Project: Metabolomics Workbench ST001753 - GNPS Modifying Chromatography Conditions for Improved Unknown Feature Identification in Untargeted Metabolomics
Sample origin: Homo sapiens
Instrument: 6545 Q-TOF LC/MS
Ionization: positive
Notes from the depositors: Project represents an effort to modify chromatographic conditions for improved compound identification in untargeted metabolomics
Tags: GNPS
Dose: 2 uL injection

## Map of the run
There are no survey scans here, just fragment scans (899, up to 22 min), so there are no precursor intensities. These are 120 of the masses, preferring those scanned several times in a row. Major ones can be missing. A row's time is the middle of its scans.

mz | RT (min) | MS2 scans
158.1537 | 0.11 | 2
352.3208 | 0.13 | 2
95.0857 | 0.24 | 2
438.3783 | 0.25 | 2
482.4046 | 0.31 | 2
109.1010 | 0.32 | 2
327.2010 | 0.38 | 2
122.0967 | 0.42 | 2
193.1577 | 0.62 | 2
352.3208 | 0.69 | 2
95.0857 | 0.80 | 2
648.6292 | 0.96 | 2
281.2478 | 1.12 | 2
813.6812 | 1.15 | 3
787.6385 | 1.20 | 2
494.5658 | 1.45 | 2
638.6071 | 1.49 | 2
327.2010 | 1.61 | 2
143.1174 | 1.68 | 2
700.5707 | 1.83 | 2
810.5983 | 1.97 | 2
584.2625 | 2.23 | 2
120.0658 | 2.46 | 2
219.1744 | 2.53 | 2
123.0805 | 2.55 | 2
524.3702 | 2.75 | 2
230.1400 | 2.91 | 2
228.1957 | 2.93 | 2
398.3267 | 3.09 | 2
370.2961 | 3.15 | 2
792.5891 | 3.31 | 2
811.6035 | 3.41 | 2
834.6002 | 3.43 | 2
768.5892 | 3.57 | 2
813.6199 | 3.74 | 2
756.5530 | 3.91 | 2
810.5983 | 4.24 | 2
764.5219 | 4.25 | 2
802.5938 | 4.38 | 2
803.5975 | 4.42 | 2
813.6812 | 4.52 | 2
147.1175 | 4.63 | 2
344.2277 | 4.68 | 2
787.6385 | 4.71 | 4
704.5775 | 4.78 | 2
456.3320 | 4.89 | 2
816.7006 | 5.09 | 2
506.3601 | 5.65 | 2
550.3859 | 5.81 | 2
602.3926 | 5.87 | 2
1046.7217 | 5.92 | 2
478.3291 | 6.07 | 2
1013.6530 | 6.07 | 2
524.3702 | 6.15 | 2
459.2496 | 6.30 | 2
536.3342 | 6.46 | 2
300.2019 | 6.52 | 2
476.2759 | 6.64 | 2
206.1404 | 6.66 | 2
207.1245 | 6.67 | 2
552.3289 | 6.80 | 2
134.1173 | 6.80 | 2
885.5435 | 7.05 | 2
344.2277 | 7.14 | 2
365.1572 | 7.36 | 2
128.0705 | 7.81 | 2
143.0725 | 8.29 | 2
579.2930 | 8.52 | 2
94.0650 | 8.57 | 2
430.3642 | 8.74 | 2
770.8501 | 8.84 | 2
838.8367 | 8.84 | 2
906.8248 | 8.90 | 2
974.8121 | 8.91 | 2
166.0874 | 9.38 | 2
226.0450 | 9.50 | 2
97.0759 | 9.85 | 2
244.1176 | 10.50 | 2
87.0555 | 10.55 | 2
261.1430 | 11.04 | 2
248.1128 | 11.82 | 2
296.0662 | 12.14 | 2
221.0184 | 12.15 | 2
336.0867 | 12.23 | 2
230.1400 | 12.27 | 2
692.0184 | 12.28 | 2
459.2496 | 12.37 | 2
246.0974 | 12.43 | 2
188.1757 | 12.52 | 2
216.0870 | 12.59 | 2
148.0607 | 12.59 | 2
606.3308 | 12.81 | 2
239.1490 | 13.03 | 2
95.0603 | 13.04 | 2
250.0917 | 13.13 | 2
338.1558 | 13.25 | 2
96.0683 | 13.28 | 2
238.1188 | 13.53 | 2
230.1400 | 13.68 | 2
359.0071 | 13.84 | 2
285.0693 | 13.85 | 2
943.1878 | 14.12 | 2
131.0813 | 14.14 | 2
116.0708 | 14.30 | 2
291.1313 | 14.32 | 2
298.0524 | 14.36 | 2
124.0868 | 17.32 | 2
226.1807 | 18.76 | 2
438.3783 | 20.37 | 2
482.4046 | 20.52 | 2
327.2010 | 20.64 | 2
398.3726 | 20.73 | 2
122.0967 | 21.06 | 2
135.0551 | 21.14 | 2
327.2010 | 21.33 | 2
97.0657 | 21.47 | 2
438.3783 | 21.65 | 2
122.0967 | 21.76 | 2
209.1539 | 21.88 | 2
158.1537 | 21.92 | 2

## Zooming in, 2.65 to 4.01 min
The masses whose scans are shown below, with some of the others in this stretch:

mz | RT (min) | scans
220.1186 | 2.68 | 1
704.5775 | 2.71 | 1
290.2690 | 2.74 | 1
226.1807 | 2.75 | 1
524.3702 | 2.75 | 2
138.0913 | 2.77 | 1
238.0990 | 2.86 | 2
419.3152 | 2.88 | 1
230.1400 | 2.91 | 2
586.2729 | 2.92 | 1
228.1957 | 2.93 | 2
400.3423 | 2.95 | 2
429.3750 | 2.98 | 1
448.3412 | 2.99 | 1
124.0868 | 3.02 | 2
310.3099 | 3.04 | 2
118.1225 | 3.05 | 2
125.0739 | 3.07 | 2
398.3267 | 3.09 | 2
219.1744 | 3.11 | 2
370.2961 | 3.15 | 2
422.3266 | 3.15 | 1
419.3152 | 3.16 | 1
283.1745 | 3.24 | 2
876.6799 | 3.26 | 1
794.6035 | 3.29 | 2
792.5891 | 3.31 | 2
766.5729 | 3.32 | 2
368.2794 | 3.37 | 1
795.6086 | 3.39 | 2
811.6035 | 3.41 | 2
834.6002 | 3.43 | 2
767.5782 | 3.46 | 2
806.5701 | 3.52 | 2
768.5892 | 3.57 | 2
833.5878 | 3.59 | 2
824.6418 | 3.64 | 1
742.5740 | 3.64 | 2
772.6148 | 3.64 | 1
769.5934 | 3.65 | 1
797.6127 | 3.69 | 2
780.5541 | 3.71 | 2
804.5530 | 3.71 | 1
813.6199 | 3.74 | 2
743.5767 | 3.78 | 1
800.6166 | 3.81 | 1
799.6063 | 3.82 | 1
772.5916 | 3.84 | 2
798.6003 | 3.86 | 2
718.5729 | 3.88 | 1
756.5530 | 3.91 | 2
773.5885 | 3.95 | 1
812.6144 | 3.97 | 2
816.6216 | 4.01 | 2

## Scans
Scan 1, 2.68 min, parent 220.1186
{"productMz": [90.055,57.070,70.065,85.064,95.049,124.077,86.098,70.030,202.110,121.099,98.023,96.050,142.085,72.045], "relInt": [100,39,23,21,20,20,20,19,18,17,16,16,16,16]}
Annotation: Ranked ion formulas (unconfirmed): C9H18NO5+, score 0.64. The first would be C9H17NO5 as [M+H]+. Under C9H18NO5+: peaks explained: 98.023 C4H4NO2+, 95.049 C6H7O+, 90.055 C3H8NO2+, 85.064 C5H9O+, 72.045 C3H6NO+, 70.065 C4H8N+, 70.030 C3H4NO+, 57.070 C4H9+. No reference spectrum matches.

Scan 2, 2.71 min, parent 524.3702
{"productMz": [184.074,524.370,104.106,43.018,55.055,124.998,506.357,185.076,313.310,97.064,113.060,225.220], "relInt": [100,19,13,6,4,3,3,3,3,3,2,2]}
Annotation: [M+H]+ of LPC 18:0, C26H54NO7P (rule-based lipid annotation).
Assigned peaks:
43.018 = C2H3O+
104.106 = C5H14NO+
184.074 = C5H15NO4P+
524.370 = C26H55NO7P+ precursor

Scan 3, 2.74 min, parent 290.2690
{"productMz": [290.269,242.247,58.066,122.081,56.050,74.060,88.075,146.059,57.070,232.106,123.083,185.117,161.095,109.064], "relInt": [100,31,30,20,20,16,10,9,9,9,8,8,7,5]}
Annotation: Ion formula C16H36NO3+; adduct and structure open. Confidence 0.94.
Assigned peaks:
56.050 = C3H6N+
57.070 = C4H9+
74.060 = C3H8NO+
88.075 = C4H10NO+
109.064 = C7H9O+
122.081 = C4H12NO3+ (loss of C12H24)
242.247 = C15H32NO+ (loss of CH4O2)
290.269 = C16H36NO3+ precursor
Structure candidates for C16H32O3 [M+NH4]+, most likely first:
16-hydroxypalmitic acid, O=C(O)CCCCCCCCCCCCCCCO (22%)
hydroxyhexadecanoate, CCCCCCCCCCCCCCC(O)C(=O)O (4%)
none of these (74%)

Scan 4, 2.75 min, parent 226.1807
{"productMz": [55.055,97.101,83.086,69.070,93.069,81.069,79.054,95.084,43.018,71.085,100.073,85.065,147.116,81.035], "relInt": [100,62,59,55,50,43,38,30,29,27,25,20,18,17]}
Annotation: Tentative composition C13H24NO2+. Confidence 0.85.
Assigned peaks:
43.018 = C2H3O+ (loss of C11H21NO)
55.055 = C4H7+ (loss of C9H17NO2)
69.070 = C5H9+ (loss of C8H15NO2)
71.085 = C5H11+ (loss of C8H13NO2)
79.054 = C6H7+ (loss of C7H17NO2)
81.069 = C6H9+ (loss of C7H15NO2)
83.086 = C6H11+ (loss of C7H13NO2)
85.065 = C5H9O+ (loss of C8H15NO)
93.069 = C7H9+ (loss of C6H15NO2)
97.101 = C7H13+ (loss of C6H11NO2)
147.116 = C11H15+

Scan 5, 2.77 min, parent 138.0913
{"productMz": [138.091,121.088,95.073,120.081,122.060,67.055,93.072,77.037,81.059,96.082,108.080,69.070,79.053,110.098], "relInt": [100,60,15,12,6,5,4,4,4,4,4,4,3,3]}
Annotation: C8H12NO+; most likely C8H11NO as [M+H]+. No structure assigned. Confidence 0.73.
Assigned peaks:
67.055 = C5H7+ (loss of C3H5NO)
69.070 = C5H9+ (loss of C3H3NO)
96.082 = C6H10N+ (loss of C2H2O)
108.080 = C7H10N+ (loss of CH2O)
120.081 = C8H10N+ (loss of H2O)
121.088 = C8H11N+•
122.060 = C7H8NO+ (loss of CH4)
138.091 = C8H12NO+ precursor
Structure candidates, most likely first:
2,4,6-Trimethylpyridine 1-oxide, Cc1cc(C)[n+]([O-])c(C)c1 as [M+H]+ (13%)
1-hydroxy-2,4,5-trimethylpyridin-1-ium, Cc1cc(C)[n+](O)cc1C as [M]+ (13%)
1-hydroxy-2,3,6-trimethylpyridin-1-ium, Cc1ccc(C)[n+](O)c1C as [M]+ (9%)
1-hydroxy-2,3,4-trimethylpyridin-1-ium, Cc1cc[n+](O)c(C)c1C as [M]+ (7%)
2,3,5-trimethyl-1-oxidopyridin-1-ium, Cc1cc(C)c(C)[n+]([O-])c1 as [M+H]+ (4%)
none of these (54%)

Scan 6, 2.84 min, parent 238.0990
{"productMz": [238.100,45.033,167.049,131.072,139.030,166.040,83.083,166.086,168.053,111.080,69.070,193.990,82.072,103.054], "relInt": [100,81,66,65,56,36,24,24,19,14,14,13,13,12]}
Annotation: Ion formula C13H17ClNO+; adduct and structure open. Confidence 0.99.
Assigned peaks:
45.033 = C2H5O+ (loss of C11H12ClN)
69.070 = C5H9+ (loss of C8H8ClNO)
103.054 = C8H7+ (loss of C5H10ClNO)
111.080 = C7H11O+ (loss of C6H6ClN)
131.072 = C9H9N+•
167.049 = C9H10ClN+•
238.100 = C13H17ClNO+ precursor

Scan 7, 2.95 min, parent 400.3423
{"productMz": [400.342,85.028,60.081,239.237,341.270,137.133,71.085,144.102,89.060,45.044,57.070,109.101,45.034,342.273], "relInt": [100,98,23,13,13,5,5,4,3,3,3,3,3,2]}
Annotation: Ion formula C23H46NO4+; adduct and structure open. Confidence 1.00. Likely class: Fatty Acyls.
Assigned peaks:
60.081 = C3H10N+
71.085 = C5H11+
85.028 = C4H5O2+
137.133 = C10H17+
144.102 = C7H14NO2+
239.237 = C16H31O+ (loss of C7H15NO3)
341.270 = C20H37O4+ (loss of C3H9N)
400.342 = C23H46NO4+ precursor

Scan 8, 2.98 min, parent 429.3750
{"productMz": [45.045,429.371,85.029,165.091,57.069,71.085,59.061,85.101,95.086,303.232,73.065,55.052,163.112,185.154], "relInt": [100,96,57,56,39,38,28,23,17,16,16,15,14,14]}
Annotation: Fragments with one fitting formula: 163.112 C11H15O+, 85.101 C6H13+, 73.065 C4H9O+, 71.085 C5H11+, 57.069 C4H9+. No formula scored well. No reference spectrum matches.

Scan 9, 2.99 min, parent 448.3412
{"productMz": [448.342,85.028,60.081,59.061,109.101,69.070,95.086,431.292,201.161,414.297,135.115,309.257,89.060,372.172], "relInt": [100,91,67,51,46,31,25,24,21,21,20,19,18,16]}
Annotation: Ion formula C27H46NO4+; adduct and structure open. Confidence 0.98.
Assigned peaks:
60.081 = C3H10N+
69.070 = C5H9+
85.028 = C4H5O2+
95.086 = C7H11+
109.101 = C8H13+
448.342 = C27H46NO4+ precursor

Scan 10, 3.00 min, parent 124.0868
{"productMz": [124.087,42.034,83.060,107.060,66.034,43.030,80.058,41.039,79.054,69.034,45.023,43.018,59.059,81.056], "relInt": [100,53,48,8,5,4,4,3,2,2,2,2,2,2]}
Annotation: Ion formula C6H10N3+; adduct and structure open. Confidence 1.00.
Assigned peaks:
41.039 = C3H5+ (loss of C3H5N3)
42.034 = C2H4N+ (loss of C4H6N2)
66.034 = C4H4N+ (loss of C2H6N2)
83.060 = C4H7N2+ (loss of C2H3N)
107.060 = C6H7N2+ (loss of NH3)
124.087 = C6H10N3+ precursor

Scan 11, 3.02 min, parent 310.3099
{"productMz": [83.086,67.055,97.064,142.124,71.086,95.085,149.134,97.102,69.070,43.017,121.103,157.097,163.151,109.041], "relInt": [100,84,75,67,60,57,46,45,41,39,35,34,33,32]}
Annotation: A weak lead: FA 20:1 amide, C20H39NO, [M+H]+.

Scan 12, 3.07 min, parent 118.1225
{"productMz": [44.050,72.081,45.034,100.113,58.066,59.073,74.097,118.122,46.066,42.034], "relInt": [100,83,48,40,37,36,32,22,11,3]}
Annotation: C6H15NO, seen as [M+H]+. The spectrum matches N,N-Diethylethanolamine, CCN(CC)CCO (MSI level 2).
Assigned peaks:
44.050 = C2H6N+ (loss of C4H10O)
45.034 = C2H5O+ (loss of C4H11N)
46.066 = C2H8N+ (loss of C4H8O)
58.066 = C3H8N+ (loss of C3H8O)
72.081 = C4H10N+ (loss of C2H6O)
74.097 = C4H12N+ (loss of C2H4O)
100.113 = C6H14N+ (loss of H2O)
118.122 = C6H16NO+ precursor

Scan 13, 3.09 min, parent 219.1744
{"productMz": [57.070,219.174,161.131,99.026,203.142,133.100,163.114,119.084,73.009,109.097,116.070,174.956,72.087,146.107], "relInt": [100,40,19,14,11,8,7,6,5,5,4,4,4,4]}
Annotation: Tentative composition C15H23O+. This spectrum alone may not be enough to confirm it. Confidence 0.83.
Assigned peaks:
57.070 = C4H9+ (loss of C11H14O)
203.142 = C14H19O+ (loss of CH4)
219.174 = C15H23O+ precursor
Structure candidates for C15H22O [M+H]+, most likely first:
3,5-Di-tert-butylbenzaldehyde, CC(C)(C)c1cc(C=O)cc(C(C)(C)C)c1 (30%)
none of these (70%)

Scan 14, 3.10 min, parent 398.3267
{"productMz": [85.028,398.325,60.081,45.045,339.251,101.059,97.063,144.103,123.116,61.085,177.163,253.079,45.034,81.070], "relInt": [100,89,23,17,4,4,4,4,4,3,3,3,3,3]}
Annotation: [M+H]+ of CAR 16:1, C23H43NO4 (rule-based lipid annotation).
Assigned peaks:
60.081 = C3H10N+
85.028 = C4H5O2+
101.059 = C5H9O2+
398.325 = C23H44NO4+ precursor

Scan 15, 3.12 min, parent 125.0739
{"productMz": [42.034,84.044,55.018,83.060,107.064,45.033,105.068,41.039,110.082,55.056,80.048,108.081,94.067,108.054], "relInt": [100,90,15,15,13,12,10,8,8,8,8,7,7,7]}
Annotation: Neutral losses: H2O to 107.064. No formula scored well. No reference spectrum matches.

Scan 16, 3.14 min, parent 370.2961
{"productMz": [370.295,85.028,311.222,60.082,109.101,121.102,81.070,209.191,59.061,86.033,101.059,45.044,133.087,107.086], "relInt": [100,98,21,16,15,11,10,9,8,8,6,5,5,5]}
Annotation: acylcarnitine; CAR 14:1; C21H39NO4; [M+H]+. The chain is known only by its carbons and double bonds.
Assigned peaks:
60.082 = C3H10N+
81.070 = C6H9+
85.028 = C4H5O2+
101.059 = C5H9O2+
107.086 = C8H11+
109.101 = C8H13+
209.191 = C14H25O+ (loss of C7H15NO3)
311.222 = C18H31O4+ (loss of C3H9N)
370.295 = C21H40NO4+ precursor

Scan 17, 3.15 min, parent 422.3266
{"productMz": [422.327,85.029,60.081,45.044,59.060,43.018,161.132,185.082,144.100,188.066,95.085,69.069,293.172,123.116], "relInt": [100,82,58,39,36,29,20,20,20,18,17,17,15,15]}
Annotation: Ion formula C25H44NO4+; adduct and structure open.

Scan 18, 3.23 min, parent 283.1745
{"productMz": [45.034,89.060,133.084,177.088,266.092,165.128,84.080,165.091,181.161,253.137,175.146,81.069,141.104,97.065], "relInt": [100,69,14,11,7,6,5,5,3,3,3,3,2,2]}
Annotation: Tentative composition C12H27O7+. This ion alone may not settle the call. Confidence 0.63.
Assigned peaks:
45.034 = C2H5O+
89.060 = C4H9O2+ (loss of C8H18O5)
165.091 = C10H13O2+
165.128 = C11H17O+

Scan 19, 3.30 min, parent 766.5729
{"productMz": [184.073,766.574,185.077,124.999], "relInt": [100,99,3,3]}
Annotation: Level 3: PC O-36:5 | C44H80NO7P | [M+H]+.
Assigned peaks:
184.073 = C5H15NO4P+
766.574 = C44H81NO7P+ precursor

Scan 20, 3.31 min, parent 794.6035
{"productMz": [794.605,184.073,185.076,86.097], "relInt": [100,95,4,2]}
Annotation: Lipid: PC O-38:5 (C46H84NO7P, [M+H]+).
Assigned peaks:
184.073 = C5H15NO4P+
794.605 = C46H85NO7P+ precursor

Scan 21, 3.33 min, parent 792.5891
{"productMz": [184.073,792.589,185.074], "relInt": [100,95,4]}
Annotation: Likely the lipid PC O-38:6 (C46H82NO7P, [M+H]+). Confidence 0.85.
Assigned peaks:
184.073 = C5H15NO4P+
792.589 = C46H83NO7P+ precursor

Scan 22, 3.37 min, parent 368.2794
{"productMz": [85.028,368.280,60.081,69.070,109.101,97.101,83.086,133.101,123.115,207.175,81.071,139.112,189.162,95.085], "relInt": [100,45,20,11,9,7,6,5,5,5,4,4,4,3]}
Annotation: [M+H]+ of CAR 14:2, C21H37NO4 (rule-based lipid annotation).
Assigned peaks:
60.081 = C3H10N+
69.070 = C5H9+
81.071 = C6H9+
83.086 = C6H11+
85.028 = C4H5O2+
97.101 = C7H13+
109.101 = C8H13+
133.101 = C10H13+
207.175 = C14H23O+ (loss of C7H15NO3)
368.280 = C21H38NO4+ precursor

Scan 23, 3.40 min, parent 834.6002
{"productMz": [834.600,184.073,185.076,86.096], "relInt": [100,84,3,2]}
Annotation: Lipid PC 40:6 (C48H84NO8P, [M+H]+); chains and positions are not fixed. Confidence 0.98.
Assigned peaks:
184.073 = C5H15NO4P+
834.600 = C48H85NO8P+ precursor

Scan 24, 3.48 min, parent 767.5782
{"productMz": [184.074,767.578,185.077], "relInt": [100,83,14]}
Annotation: Ion formula C44H81NO7P+; adduct and structure open. Confidence 0.98. Likely class: Glycerophospholipids. What was isolated is the M+1 isotope of that ion.

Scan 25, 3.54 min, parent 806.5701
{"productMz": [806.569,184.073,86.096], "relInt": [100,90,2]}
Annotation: Lipid PC 38:6 (C46H80NO8P, [M+H]+); chains and positions are not fixed. Confidence 0.95.
Assigned peaks:
184.073 = C5H15NO4P+
806.569 = C46H81NO8P+ precursor

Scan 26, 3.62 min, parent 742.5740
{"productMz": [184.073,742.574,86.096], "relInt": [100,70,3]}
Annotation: C42H81NO7P+; most likely C42H80NO7P as [M+H]+. No structure assigned. Confidence 0.88. Likely class: Glycerophospholipids.
Assigned peaks:
184.073 = C5H15NO4P+
742.574 = C42H81NO7P+ precursor

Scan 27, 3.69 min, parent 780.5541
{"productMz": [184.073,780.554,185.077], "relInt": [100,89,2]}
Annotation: C44H79NO8P+; most likely C44H78NO8P as [M+H]+. No structure assigned. Confidence 1.00. Likely class: Glycerophospholipids.
Assigned peaks:
184.073 = C5H15NO4P+
780.554 = C44H79NO8P+ precursor

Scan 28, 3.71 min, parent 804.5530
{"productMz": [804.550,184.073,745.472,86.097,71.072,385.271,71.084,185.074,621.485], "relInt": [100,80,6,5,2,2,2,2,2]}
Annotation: phosphatidylcholine; PC 38:7; C46H78NO8P; [M+H]+.
Assigned peaks:
86.097 = C5H12N+
184.073 = C5H15NO4P+
804.550 = C46H79NO8P+ precursor

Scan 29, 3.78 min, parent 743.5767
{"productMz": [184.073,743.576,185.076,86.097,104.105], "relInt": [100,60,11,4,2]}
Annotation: Likely the lipid PC O-34:3 (C42H80NO7P, [M+H]+). What was isolated is the M+1 isotope of that ion. Confidence 0.77.

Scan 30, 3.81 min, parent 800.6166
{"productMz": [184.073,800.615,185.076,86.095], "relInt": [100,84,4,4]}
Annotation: Ion formula C45H87NO8P+; adduct and structure open. Confidence 1.00. Likely class: Glycerophospholipids.
Assigned peaks:
184.073 = C5H15NO4P+
800.615 = C45H87NO8P+ precursor

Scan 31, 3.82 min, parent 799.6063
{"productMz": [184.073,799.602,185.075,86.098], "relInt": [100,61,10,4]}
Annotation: Tentative composition C45H85NO8P+.

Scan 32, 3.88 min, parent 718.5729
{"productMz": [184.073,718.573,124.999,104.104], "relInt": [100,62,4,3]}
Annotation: Level 3: PC O-32:1 | C40H80NO7P | [M+H]+.
Assigned peaks:
184.073 = C5H15NO4P+
718.573 = C40H81NO7P+ precursor

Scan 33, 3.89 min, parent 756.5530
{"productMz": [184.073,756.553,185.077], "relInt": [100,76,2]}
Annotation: C42H79NO8P+; most likely C42H78NO8P as [M+H]+. No structure assigned. Confidence 0.95.
Assigned peaks:
184.073 = C5H15NO4P+
756.553 = C42H79NO8P+ precursor

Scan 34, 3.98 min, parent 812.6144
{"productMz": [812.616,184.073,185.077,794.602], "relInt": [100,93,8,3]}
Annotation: Level 3: PC 38:3 | C46H86NO8P | [M+H]+.
Assigned peaks:
184.073 = C5H15NO4P+
812.616 = C46H87NO8P+ precursor

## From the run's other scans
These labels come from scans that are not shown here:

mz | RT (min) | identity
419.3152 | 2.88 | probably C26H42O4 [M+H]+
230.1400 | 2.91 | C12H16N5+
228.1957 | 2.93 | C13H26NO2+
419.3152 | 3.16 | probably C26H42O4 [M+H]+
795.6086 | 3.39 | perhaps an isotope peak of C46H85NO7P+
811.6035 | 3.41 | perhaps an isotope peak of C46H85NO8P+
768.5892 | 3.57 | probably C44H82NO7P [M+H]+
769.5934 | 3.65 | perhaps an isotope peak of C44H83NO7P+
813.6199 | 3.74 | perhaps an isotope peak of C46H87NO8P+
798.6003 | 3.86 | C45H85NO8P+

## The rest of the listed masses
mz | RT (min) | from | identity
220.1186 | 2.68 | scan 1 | unknown
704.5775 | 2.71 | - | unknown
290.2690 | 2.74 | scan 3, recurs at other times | C16H36NO3+ (perhaps background, or a peak's tail)
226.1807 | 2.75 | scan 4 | tentatively C13H24NO2+
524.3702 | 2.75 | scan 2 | LPC 18:0, C26H54NO7P [M+H]+
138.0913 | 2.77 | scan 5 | probably C8H11NO [M+H]+
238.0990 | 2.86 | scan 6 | C13H17ClNO+
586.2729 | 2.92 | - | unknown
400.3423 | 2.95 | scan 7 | C23H46NO4+
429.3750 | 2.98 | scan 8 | unknown
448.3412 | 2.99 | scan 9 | C27H46NO4+
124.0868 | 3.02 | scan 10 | C6H10N3+
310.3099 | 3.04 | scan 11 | tentatively FA 20:1 amide, C20H39NO [M+H]+
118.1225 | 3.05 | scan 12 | putatively N,N-Diethylethanolamine, C6H15NO [M+H]+, usually a lab contaminant
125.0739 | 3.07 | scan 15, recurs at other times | unknown (perhaps background, or a peak's tail)
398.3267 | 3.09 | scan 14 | CAR 16:1, C23H43NO4 [M+H]+
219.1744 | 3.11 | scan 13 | tentatively C15H23O+
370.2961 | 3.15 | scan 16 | CAR 14:1, C21H39NO4 [M+H]+
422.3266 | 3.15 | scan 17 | probably C25H44NO4+
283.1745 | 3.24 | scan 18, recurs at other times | tentatively C12H27O7+ (perhaps background, or a peak's tail)
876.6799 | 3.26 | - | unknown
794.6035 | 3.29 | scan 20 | PC O-38:5, C46H84NO7P [M+H]+
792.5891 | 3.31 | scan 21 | likely PC O-38:6, C46H82NO7P [M+H]+
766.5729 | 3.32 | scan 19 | PC O-36:5, C44H80NO7P [M+H]+
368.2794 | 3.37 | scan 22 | CAR 14:2, C21H37NO4 [M+H]+
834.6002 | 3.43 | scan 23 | PC 40:6, C48H84NO8P [M+H]+
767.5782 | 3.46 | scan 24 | perhaps an isotope peak of C44H81NO7P+
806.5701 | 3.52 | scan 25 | PC 38:6, C46H80NO8P [M+H]+
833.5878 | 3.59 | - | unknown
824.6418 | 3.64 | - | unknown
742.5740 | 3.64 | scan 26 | probably C42H80NO7P [M+H]+
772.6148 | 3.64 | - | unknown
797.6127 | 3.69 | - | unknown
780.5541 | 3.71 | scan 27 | probably C44H78NO8P [M+H]+
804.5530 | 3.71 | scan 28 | PC 38:7, C46H78NO8P [M+H]+
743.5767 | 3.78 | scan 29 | perhaps an isotope peak of C42H81NO7P+
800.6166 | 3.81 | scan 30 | C45H87NO8P+
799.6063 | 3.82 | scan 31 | perhaps an isotope peak of C45H85NO8P+
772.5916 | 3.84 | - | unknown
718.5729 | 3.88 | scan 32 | PC O-32:1, C40H80NO7P [M+H]+
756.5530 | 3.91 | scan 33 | probably C42H78NO8P [M+H]+
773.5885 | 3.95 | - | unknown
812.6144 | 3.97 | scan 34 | PC 38:3, C46H86NO8P [M+H]+
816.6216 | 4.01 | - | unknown